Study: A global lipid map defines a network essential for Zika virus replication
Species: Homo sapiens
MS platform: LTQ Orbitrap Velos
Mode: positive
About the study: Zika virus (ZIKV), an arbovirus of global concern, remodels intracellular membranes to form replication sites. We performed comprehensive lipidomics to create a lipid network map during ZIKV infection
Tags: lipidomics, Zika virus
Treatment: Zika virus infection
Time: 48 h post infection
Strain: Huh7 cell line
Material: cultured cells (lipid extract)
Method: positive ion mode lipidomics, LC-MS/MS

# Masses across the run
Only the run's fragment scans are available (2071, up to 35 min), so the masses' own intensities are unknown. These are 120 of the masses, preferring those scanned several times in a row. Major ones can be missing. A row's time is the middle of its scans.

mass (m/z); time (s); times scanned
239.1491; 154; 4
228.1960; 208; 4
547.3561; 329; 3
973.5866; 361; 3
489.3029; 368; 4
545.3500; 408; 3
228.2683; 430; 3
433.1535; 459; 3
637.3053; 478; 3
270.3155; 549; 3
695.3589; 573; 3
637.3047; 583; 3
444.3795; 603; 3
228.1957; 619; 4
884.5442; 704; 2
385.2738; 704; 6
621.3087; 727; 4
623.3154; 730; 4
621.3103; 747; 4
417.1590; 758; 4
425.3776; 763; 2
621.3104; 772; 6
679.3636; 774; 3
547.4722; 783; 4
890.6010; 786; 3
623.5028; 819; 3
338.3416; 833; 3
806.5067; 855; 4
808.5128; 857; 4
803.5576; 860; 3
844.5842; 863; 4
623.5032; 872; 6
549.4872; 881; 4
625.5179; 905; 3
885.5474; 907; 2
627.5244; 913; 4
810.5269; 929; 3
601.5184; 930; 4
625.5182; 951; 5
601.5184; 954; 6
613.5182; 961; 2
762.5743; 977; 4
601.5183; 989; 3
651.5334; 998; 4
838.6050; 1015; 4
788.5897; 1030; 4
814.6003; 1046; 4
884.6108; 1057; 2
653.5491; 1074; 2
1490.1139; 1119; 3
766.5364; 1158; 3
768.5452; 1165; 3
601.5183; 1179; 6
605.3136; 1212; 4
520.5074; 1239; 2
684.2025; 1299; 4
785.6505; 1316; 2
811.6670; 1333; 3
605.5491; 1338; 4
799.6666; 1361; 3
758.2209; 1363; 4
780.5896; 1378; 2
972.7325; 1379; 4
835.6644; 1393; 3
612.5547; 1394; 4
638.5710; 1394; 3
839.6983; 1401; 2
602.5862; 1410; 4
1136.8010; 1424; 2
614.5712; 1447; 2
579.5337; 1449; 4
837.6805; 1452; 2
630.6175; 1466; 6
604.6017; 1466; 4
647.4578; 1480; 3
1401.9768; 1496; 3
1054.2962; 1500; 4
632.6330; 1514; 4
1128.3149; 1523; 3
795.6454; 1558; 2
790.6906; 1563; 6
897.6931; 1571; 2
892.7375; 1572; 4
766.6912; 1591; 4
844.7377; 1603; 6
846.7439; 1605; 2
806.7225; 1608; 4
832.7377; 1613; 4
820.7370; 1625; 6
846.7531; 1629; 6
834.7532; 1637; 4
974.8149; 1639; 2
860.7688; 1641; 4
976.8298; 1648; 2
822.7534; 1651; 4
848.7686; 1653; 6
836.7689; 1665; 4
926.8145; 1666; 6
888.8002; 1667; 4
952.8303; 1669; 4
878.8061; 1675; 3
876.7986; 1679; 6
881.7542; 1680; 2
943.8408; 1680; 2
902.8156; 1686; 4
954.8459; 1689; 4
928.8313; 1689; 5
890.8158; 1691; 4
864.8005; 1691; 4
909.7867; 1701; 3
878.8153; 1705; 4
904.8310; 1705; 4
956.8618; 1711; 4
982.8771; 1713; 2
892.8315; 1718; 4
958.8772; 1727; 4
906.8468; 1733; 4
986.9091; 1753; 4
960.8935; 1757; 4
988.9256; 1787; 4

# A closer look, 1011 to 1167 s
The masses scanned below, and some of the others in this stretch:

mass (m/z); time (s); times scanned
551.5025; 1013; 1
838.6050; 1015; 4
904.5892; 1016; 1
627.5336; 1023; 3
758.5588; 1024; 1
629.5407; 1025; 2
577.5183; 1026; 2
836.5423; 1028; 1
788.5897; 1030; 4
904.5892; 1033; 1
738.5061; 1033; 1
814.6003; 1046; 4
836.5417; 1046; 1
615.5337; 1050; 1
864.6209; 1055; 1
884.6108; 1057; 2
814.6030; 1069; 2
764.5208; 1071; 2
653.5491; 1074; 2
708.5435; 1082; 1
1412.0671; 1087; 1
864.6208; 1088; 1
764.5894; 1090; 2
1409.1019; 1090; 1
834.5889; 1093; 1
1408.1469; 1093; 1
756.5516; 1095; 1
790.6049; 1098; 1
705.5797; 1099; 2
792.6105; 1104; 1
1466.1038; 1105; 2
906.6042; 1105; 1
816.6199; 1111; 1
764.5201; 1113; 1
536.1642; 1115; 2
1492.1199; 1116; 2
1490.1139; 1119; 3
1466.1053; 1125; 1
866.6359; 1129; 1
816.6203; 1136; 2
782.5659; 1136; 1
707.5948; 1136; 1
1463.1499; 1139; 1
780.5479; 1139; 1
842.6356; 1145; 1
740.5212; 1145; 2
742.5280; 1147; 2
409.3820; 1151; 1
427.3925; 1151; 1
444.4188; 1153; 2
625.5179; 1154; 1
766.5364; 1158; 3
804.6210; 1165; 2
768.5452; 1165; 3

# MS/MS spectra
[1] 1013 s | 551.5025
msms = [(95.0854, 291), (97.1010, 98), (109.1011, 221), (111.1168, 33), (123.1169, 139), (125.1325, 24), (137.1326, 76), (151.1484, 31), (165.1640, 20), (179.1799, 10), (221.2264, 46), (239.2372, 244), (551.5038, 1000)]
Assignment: The ion is C35H67O4+. Estimated probability 1.00. Class: Glycerolipids.
Peak formulas, by exact mass: 95.0854 C7H11+; 97.1010 C7H13+; 109.1011 C8H13+; 111.1168 C8H15+; 123.1169 C9H15+; 125.1325 C9H17+; 137.1326 C10H17+; 151.1484 C11H19+; 165.1640 C12H21+; 221.2264 C16H29+; 239.2372 C16H31O+; 551.5038 C35H67O4+ (precursor)

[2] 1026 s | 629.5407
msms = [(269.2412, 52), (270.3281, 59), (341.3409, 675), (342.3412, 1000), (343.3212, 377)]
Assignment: Tentative composition C41H71O4+. What was isolated is the M+2 isotope of that ion. Estimated probability 0.74.

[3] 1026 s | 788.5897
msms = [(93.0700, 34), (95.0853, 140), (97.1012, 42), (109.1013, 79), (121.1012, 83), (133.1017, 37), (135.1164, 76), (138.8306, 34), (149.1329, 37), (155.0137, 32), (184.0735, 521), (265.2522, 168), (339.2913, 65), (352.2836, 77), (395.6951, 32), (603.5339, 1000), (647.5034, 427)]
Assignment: By mass alone: 135.1164 C10H15+, 121.1012 C9H13+, 109.1013 C8H13+, 95.0853 C7H11+.

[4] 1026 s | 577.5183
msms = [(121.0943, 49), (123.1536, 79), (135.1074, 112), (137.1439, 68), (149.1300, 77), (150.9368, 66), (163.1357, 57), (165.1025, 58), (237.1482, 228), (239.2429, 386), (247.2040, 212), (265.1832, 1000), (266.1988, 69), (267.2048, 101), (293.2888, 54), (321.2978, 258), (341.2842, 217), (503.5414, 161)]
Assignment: Tentative composition C37H69O4+.

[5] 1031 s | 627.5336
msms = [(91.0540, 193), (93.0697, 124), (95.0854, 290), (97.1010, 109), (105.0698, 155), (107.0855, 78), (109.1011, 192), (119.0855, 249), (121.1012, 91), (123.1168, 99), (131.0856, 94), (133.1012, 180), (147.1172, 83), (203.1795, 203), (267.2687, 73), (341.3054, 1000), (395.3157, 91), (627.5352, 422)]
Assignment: The ion is C41H71O4+. Estimated probability 0.96. Class: Glycerolipids.
Peak formulas, by exact mass: 91.0540 C7H7+; 93.0697 C7H9+; 95.0854 C7H11+; 97.1010 C7H13+; 105.0698 C8H9+; 107.0855 C8H11+; 109.1011 C8H13+; 119.0855 C9H11+; 121.1012 C9H13+; 123.1168 C9H15+; 131.0856 C10H11+; 133.1012 C10H13+; 147.1172 C11H15+; 203.1795 C15H23+; 267.2687 C18H35O+; 341.3054 C21H41O3+; 395.3157 C24H43O4+; 627.5352 C41H71O4+ (precursor)

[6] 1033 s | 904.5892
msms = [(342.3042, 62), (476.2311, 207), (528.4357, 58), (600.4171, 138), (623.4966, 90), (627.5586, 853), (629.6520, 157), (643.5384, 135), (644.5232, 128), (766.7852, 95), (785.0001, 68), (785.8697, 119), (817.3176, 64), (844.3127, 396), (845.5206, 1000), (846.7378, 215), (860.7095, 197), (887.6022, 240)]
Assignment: Tentative composition C47H87NO13P+. Estimated probability 0.59.
Peak formulas, by exact mass: 476.2311 C26H37O6P+•; 600.4171 C33H61O7P+•; 627.5586 C41H73NO3+•; 644.5232 C40H70NO5+; 845.5206 C44H78O13P+ (C3H9N lost)

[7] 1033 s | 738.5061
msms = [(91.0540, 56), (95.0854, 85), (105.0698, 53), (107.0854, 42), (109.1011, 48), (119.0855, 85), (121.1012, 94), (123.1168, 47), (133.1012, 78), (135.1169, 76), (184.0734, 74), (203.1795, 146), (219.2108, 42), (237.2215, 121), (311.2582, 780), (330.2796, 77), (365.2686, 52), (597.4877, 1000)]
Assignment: The ion is C41H73NO8P+. Estimated probability 1.00. Class: Glycerophospholipids.
Peak formulas, by exact mass: 91.0540 C7H7+; 95.0854 C7H11+; 105.0698 C8H9+; 107.0854 C8H11+; 109.1011 C8H13+; 119.0855 C9H11+; 121.1012 C9H13+; 123.1168 C9H15+; 133.1012 C10H13+; 135.1169 C10H15+; 184.0734 C5H15NO4P+; 203.1795 C15H23+; 219.2108 C16H27+; 237.2215 C16H29O+; 311.2582 C19H35O3+; 330.2796 C22H36NO+; 365.2686 C22H37O4+; 597.4877 C39H65O4+

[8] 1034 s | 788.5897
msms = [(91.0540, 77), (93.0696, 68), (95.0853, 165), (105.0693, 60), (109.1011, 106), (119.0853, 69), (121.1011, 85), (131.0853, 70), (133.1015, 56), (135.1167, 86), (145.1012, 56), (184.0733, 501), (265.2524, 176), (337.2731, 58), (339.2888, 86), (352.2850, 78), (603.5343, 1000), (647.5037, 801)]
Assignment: By mass alone: 145.1012 C11H13+, 135.1167 C10H15+, 133.1015 C10H13+, 131.0853 C10H11+, 121.1011 C9H13+, 119.0853 C9H11+, 109.1011 C8H13+, 105.0693 C8H9+, 95.0853 C7H11+, 93.0696 C7H9+, 91.0540 C7H7+.

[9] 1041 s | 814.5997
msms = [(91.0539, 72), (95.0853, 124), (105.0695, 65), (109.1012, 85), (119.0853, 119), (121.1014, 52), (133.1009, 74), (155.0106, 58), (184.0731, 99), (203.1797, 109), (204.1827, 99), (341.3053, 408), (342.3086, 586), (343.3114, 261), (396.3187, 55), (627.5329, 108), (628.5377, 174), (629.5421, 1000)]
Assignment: By mass alone: 133.1009 C10H13+, 121.1014 C9H13+, 119.0853 C9H11+, 109.1012 C8H13+, 105.0695 C8H9+, 95.0853 C7H11+, 91.0539 C7H7+.

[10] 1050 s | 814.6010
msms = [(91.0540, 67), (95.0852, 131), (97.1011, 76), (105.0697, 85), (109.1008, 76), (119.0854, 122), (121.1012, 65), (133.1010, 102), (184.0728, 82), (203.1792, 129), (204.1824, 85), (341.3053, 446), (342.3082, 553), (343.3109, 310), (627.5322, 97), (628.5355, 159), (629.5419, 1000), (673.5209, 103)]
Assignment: By mass alone: 133.1010 C10H13+, 121.1012 C9H13+, 119.0854 C9H11+, 109.1008 C8H13+, 105.0697 C8H9+, 97.1011 C7H13+, 95.0852 C7H11+, 91.0540 C7H7+.

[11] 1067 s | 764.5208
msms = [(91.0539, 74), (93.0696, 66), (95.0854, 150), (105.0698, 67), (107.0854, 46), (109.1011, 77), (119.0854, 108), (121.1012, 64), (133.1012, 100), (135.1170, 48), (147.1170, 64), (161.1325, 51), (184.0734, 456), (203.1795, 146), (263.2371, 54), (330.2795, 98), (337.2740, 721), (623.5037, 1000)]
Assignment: The ion is C43H75NO8P+. Estimated probability 1.00. Class: Glycerophospholipids.
Peak formulas, by exact mass: 91.0539 C7H7+; 93.0696 C7H9+; 95.0854 C7H11+; 105.0698 C8H9+; 107.0854 C8H11+; 109.1011 C8H13+; 119.0854 C9H11+; 121.1012 C9H13+; 133.1012 C10H13+; 135.1170 C10H15+; 147.1170 C11H15+; 161.1325 C12H17+; 184.0734 C5H15NO4P+; 203.1795 C15H23+; 263.2371 C18H31O+; 330.2795 C22H36NO+; 337.2740 C21H37O3+; 623.5037 C41H67O4+

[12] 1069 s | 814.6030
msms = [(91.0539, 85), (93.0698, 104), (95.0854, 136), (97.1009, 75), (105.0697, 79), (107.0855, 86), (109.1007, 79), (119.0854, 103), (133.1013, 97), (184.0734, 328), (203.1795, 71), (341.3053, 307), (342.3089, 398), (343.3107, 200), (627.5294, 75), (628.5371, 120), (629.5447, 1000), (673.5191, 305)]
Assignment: By mass alone: 133.1013 C10H13+, 119.0854 C9H11+, 109.1007 C8H13+, 107.0855 C8H11+, 105.0697 C8H9+, 97.1009 C7H13+, 95.0854 C7H11+, 93.0698 C7H9+, 91.0539 C7H7+.

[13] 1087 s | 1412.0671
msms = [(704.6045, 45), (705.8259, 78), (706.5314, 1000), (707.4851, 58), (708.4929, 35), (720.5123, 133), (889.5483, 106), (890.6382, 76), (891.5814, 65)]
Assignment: Tentative composition C76H153N2O16P2+. Another ion of the same compound would help confirm this. Much of the strong signal is not assigned to this ion.

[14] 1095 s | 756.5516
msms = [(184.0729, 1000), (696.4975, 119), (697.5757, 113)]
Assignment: [M+H]+ of PC 34:3, C42H78NO8P (rule-based lipid annotation).
Peak formulas, by exact mass: 184.0729 C5H15NO4P+; 696.4975 C39H71NO7P+ (C3H8O lost)

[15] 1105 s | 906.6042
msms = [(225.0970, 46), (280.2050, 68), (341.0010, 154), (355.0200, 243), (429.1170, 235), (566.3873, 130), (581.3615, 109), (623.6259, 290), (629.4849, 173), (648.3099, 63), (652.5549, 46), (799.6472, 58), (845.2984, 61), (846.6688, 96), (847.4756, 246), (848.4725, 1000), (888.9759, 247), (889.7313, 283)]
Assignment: Tentative composition C47H89NO13P+. Another ion of the same compound would help confirm this. Much of the strong signal is not assigned to this ion.

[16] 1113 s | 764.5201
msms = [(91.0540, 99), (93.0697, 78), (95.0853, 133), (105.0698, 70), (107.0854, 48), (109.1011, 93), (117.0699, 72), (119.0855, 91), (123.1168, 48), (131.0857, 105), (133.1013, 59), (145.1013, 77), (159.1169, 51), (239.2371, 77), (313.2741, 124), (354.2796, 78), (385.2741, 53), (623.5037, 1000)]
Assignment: Level 3: PE 38:6 | C43H74NO8P | [M+H]+.
Peak formulas, by exact mass: 91.0540 C7H7+; 93.0697 C7H9+; 95.0853 C7H11+; 105.0698 C8H9+; 107.0854 C8H11+; 109.1011 C8H13+; 117.0699 C9H9+; 119.0855 C9H11+; 123.1168 C9H15+; 131.0857 C10H11+; 133.1013 C10H13+; 145.1013 C11H13+; 159.1169 C12H15+; 239.2371 C16H31O+; 313.2741 C19H37O3+; 354.2796 C24H36NO+; 385.2741 C25H37O3+; 623.5037 C41H67O4+

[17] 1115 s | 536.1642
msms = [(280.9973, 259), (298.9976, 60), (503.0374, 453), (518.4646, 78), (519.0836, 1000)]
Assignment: Likely siloxane background ion. A better scan would help confirm this. Estimated probability 0.93.

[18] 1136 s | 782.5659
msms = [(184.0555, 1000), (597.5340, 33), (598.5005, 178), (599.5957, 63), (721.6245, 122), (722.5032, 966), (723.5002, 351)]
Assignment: Tentative composition C44H81NO8P+. A better scan would help confirm this. Much of the strong signal is not assigned to this ion.

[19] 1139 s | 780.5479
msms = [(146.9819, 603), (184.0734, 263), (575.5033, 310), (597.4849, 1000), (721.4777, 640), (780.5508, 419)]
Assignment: Likely formula C42H80NO8P ([M+Na]+, ion C42H80NNaO8P+). Estimated probability 0.82. Class: Glycerophospholipids.
Peak formulas, by exact mass: 146.9819 C2H5NaO4P+; 575.5033 C37H67O4+; 721.4777 C39H71NaO8P+ (C3H9N lost); 780.5508 C42H80NNaO8P+ (precursor)

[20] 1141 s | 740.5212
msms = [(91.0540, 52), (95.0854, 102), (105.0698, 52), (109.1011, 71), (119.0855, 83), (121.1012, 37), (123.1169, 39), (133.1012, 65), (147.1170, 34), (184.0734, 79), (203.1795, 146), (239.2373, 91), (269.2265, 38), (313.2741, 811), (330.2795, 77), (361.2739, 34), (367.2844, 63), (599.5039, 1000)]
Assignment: The ion is C41H75NO8P+. Estimated probability 1.00. Class: Glycerophospholipids.
Peak formulas, by exact mass: 91.0540 C7H7+; 95.0854 C7H11+; 105.0698 C8H9+; 109.1011 C8H13+; 119.0855 C9H11+; 133.1012 C10H13+; 184.0734 C5H15NO4P+; 203.1795 C15H23+; 239.2373 C16H31O+; 313.2741 C19H37O3+; 330.2795 C22H36NO+; 367.2844 C22H39O4+; 599.5039 C39H67O4+

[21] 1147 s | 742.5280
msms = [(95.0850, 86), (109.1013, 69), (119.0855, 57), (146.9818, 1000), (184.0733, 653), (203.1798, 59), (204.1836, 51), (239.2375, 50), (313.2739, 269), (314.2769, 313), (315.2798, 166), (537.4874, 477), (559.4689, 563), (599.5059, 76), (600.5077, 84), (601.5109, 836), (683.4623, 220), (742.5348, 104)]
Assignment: Tentative composition C41H75NO8P+. Estimated probability 0.88. Class: Glycerophospholipids. What was isolated is the M+2 isotope of that ion.

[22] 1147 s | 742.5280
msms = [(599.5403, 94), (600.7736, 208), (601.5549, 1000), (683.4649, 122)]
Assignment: Tentative composition C41H75NO8P+. Estimated probability 0.90. Class: Glycerophospholipids. What was isolated is the M+2 isotope of that ion.

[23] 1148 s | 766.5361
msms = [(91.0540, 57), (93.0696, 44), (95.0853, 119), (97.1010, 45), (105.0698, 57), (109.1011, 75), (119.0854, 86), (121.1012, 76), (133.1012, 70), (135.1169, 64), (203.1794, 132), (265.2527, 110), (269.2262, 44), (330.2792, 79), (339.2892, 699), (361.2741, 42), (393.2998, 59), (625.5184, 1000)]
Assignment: phosphatidylethanolamine; PE 38:5; C43H76NO8P; [M+H]+. Sum composition; the individual chains are not resolved.
Peak formulas, by exact mass: 91.0540 C7H7+; 93.0696 C7H9+; 95.0853 C7H11+; 97.1010 C7H13+; 105.0698 C8H9+; 109.1011 C8H13+; 119.0854 C9H11+; 121.1012 C9H13+; 133.1012 C10H13+; 135.1169 C10H15+; 203.1794 C15H23+; 265.2527 C18H33O+; 269.2262 C20H29+; 330.2792 C22H36NO+; 339.2892 C21H39O3+; 361.2741 C23H37O3+; 393.2998 C24H41O4+; 625.5184 C41H69O4+

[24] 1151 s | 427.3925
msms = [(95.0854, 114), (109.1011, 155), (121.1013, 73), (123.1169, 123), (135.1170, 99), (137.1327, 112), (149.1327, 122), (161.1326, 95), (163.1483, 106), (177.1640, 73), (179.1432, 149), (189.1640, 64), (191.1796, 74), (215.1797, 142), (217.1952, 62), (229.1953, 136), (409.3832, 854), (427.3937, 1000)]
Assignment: Likely formula C30H50O ([M+H]+, ion C30H51O+). Estimated probability 0.71. Class: Prenol lipids.
Possible structures for C30H50O [M+H]+ (probability): 0.12 obtusifoliol, C=C(CCC(C)C1CCC2(C)C3=C(CCC12C)C1(C)CCC(O)C(C)C1CC3)C(C)C; 0.07 cycloartenol, CC(C)=CCCC(C)C1CCC2(C)C3CCC4C(C)(C)C(O)CCC45CC35CCC12C; 0.06 lanosterol, CC(C)=CCCC(C)C1CCC2(C)C3=C(CCC12C)C1(C)CCC(O)C(C)(C)C1CC3; 0.06 Citrostadienol, CC=C(CCC(C)C1CCC2C3=CCC4C(C)C(O)CCC4(C)C3CCC21C)C(C)C; 0.04 C=C(CCC=C(C)CCC=C(C)C)C1CCC2C1(C)CCC1C(C)(C)C(O)CCC12C; 0.65 other
Peak formulas, by exact mass: 95.0854 C7H11+; 109.1011 C8H13+; 121.1013 C9H13+; 123.1169 C9H15+; 135.1170 C10H15+; 137.1327 C10H17+; 149.1327 C11H17+; 161.1326 C12H17+; 163.1483 C12H19+; 177.1640 C13H21+; 179.1432 C12H19O+; 189.1640 C14H21+; 191.1796 C14H23+; 215.1797 C16H23+; 217.1952 C16H25+; 229.1953 C17H25+; 409.3832 C30H49+ (H2O lost); 427.3937 C30H51O+ (precursor)

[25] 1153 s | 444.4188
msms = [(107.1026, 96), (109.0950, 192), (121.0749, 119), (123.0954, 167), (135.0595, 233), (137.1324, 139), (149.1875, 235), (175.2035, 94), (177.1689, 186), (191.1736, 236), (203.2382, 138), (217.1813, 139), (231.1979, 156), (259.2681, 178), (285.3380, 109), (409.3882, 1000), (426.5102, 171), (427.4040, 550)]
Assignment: Appears at about the same time as scan 24, and the two masses fit one molecule, C30H50O, as [M+H]+ there and [M+NH4]+ here. That would make the ion C30H54NO+.

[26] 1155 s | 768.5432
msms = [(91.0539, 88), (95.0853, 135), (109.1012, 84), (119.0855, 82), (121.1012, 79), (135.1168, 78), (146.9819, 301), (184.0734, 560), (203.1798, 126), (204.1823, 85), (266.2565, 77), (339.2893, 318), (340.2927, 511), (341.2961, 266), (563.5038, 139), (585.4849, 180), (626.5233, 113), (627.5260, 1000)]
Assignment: Tentative composition C43H77NO8P+. Estimated probability 0.90. Class: Glycerophospholipids. What was isolated is the M+2 isotope of that ion.

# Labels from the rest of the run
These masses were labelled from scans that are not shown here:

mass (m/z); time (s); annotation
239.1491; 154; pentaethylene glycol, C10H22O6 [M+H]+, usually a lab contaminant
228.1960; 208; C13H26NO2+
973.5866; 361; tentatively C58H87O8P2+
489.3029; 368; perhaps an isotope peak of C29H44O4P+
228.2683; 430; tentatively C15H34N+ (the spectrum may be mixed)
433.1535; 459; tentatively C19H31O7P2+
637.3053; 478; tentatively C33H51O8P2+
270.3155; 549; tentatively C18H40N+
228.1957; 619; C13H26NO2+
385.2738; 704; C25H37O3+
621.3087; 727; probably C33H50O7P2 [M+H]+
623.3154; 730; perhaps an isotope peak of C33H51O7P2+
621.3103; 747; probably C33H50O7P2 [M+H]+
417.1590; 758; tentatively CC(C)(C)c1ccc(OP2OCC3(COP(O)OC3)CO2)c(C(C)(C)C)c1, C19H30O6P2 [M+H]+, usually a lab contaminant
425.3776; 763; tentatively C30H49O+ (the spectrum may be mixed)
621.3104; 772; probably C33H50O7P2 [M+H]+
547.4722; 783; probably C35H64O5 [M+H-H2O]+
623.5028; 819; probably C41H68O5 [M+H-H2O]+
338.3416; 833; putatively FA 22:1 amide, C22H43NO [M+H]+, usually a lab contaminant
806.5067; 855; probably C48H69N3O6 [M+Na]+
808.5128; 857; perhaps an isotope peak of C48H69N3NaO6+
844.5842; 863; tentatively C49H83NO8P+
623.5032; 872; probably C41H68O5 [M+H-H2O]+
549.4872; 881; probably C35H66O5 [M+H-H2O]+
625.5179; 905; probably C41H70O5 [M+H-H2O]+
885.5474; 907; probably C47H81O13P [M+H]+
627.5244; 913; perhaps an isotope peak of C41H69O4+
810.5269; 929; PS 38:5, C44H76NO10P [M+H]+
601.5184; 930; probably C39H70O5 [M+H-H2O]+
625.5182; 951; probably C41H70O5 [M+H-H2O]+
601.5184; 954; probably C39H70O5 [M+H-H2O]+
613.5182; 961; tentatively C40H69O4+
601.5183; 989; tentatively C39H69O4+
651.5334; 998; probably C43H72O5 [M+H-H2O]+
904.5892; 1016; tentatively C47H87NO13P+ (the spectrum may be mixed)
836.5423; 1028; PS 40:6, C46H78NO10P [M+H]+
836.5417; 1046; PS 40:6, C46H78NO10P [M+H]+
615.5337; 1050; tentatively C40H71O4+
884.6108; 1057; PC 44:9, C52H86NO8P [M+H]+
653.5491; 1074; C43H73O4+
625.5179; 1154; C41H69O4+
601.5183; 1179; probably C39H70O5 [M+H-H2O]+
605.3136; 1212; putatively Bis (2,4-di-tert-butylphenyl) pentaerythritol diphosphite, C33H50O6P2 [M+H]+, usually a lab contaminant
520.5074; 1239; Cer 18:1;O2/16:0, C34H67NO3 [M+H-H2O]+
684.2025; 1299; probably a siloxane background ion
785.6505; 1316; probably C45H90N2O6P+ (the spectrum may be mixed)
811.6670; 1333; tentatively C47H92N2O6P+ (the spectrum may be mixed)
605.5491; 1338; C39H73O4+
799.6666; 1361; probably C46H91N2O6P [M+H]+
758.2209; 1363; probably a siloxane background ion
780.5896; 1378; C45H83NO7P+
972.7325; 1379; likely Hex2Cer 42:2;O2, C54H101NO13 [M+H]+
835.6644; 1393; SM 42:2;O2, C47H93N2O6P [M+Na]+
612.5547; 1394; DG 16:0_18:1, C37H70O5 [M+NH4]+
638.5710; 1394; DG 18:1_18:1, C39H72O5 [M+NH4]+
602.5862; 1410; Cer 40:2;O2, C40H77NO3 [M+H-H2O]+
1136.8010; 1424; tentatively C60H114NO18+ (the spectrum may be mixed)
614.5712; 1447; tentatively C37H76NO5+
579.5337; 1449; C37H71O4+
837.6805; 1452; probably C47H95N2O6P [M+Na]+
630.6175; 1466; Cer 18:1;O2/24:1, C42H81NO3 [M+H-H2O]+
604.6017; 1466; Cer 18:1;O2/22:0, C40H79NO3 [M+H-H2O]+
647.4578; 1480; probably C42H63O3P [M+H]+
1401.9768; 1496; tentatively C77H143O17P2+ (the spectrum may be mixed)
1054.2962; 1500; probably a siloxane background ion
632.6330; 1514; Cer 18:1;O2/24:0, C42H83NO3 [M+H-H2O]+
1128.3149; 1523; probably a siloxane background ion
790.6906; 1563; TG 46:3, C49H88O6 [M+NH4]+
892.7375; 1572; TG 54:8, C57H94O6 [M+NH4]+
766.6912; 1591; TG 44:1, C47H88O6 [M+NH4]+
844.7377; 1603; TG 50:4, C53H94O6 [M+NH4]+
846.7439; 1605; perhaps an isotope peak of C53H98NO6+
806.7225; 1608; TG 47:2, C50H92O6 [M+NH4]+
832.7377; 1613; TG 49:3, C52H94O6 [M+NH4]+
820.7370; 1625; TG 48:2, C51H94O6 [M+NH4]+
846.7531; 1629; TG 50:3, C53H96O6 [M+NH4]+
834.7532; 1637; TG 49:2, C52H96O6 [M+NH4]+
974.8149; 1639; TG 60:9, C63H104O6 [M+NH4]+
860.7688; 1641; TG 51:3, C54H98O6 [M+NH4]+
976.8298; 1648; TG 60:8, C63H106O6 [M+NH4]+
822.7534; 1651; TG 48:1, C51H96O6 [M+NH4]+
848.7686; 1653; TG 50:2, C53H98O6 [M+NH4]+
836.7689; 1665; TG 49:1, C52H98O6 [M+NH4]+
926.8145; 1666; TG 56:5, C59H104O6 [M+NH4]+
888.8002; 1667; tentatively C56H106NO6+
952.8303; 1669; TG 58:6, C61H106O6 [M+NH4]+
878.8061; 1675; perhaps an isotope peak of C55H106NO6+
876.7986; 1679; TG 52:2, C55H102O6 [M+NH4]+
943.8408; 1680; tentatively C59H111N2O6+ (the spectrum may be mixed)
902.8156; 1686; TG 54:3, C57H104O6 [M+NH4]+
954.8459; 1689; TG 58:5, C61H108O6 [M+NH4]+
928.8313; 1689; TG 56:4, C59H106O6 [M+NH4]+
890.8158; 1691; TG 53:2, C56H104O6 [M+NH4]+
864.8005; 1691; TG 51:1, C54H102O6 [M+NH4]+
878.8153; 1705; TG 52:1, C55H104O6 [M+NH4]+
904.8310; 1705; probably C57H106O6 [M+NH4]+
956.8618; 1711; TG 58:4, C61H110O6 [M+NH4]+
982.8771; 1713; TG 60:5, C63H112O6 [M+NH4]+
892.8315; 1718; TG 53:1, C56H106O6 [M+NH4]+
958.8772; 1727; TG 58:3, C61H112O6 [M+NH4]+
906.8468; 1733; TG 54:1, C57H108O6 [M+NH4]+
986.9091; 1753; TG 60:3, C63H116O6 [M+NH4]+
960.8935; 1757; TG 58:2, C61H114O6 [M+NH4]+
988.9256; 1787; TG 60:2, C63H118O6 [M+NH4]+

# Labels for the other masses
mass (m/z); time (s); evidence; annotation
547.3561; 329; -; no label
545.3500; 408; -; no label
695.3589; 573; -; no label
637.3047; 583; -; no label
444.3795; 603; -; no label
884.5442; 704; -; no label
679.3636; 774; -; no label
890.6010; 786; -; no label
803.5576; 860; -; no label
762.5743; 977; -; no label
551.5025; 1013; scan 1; C35H67O4+
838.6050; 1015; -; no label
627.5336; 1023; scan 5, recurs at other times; C41H71O4+ (perhaps background, or a peak's tail)
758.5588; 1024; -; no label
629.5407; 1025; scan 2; perhaps an isotope peak of C41H71O4+
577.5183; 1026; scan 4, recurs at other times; tentatively C37H69O4+ (perhaps background, or a peak's tail)
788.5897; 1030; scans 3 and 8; no label
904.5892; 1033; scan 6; tentatively C47H87NO13P+
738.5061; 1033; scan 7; C41H73NO8P+
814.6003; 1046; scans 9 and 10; no label
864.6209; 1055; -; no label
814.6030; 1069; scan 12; no label
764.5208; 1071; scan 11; C43H75NO8P+
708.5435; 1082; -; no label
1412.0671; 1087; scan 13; tentatively C76H153N2O16P2+ (the spectrum may be mixed)
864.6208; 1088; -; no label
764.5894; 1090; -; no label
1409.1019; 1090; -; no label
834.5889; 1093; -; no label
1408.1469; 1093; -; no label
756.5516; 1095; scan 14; PC 34:3, C42H78NO8P [M+H]+
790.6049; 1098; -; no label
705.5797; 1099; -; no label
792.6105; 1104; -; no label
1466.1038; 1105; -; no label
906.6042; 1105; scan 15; tentatively C47H89NO13P+ (the spectrum may be mixed)
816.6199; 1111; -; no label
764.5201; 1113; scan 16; PE 38:6, C43H74NO8P [M+H]+
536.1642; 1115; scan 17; probably a siloxane background ion
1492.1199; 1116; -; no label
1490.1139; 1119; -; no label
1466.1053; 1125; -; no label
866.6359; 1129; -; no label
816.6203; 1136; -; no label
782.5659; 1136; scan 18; tentatively C44H81NO8P+ (the spectrum may be mixed)
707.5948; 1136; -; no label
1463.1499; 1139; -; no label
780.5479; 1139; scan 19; probably C42H80NO8P [M+Na]+
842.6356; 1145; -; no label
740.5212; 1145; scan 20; C41H75NO8P+
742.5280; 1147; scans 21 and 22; perhaps an isotope peak of C41H75NO8P+
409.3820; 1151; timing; probably [M+H-H2O]+ of the molecule that gives 427.3925 (C30H50O)
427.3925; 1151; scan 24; probably C30H50O [M+H]+
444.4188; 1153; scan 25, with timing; probably [M+NH4]+ of the molecule that gives 427.3925 (C30H50O)
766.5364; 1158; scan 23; PE 38:5, C43H76NO8P [M+H]+
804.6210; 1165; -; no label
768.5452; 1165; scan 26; perhaps an isotope peak of C43H77NO8P+
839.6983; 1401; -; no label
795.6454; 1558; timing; probably [M+Na]+ of the molecule that gives 790.6906 (TG 46:3)
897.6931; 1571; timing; probably [M+Na]+ of the molecule that gives 892.7375 (TG 54:8)
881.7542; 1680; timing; probably [M+Na]+ of the molecule that gives 876.7986 (TG 52:2)
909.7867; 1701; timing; probably [M+Na]+ of the molecule that gives 904.8310 (C57H106O6)

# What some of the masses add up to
- At 1151 s, 3 masses probably come from one molecule, C30H50O: 427.3925 [M+H]+, 444.4188 [M+NH4]+ and 409.3820 [M+H-H2O]+.
- At 1563 s, 2 masses probably come from one molecule, TG 46:3 (C49H88O6): 790.6906 [M+NH4]+ and 795.6454 [M+Na]+.
- At 1572 s, 2 masses probably come from one molecule, TG 54:8 (C57H94O6): 892.7375 [M+NH4]+ and 897.6931 [M+Na]+.
- At 1679 s, 2 masses probably come from one molecule, TG 52:2 (C55H102O6): 876.7986 [M+NH4]+ and 881.7542 [M+Na]+.
- At 1705 s, 2 masses probably come from one molecule, C57H106O6: 904.8310 [M+NH4]+ and 909.7867 [M+Na]+.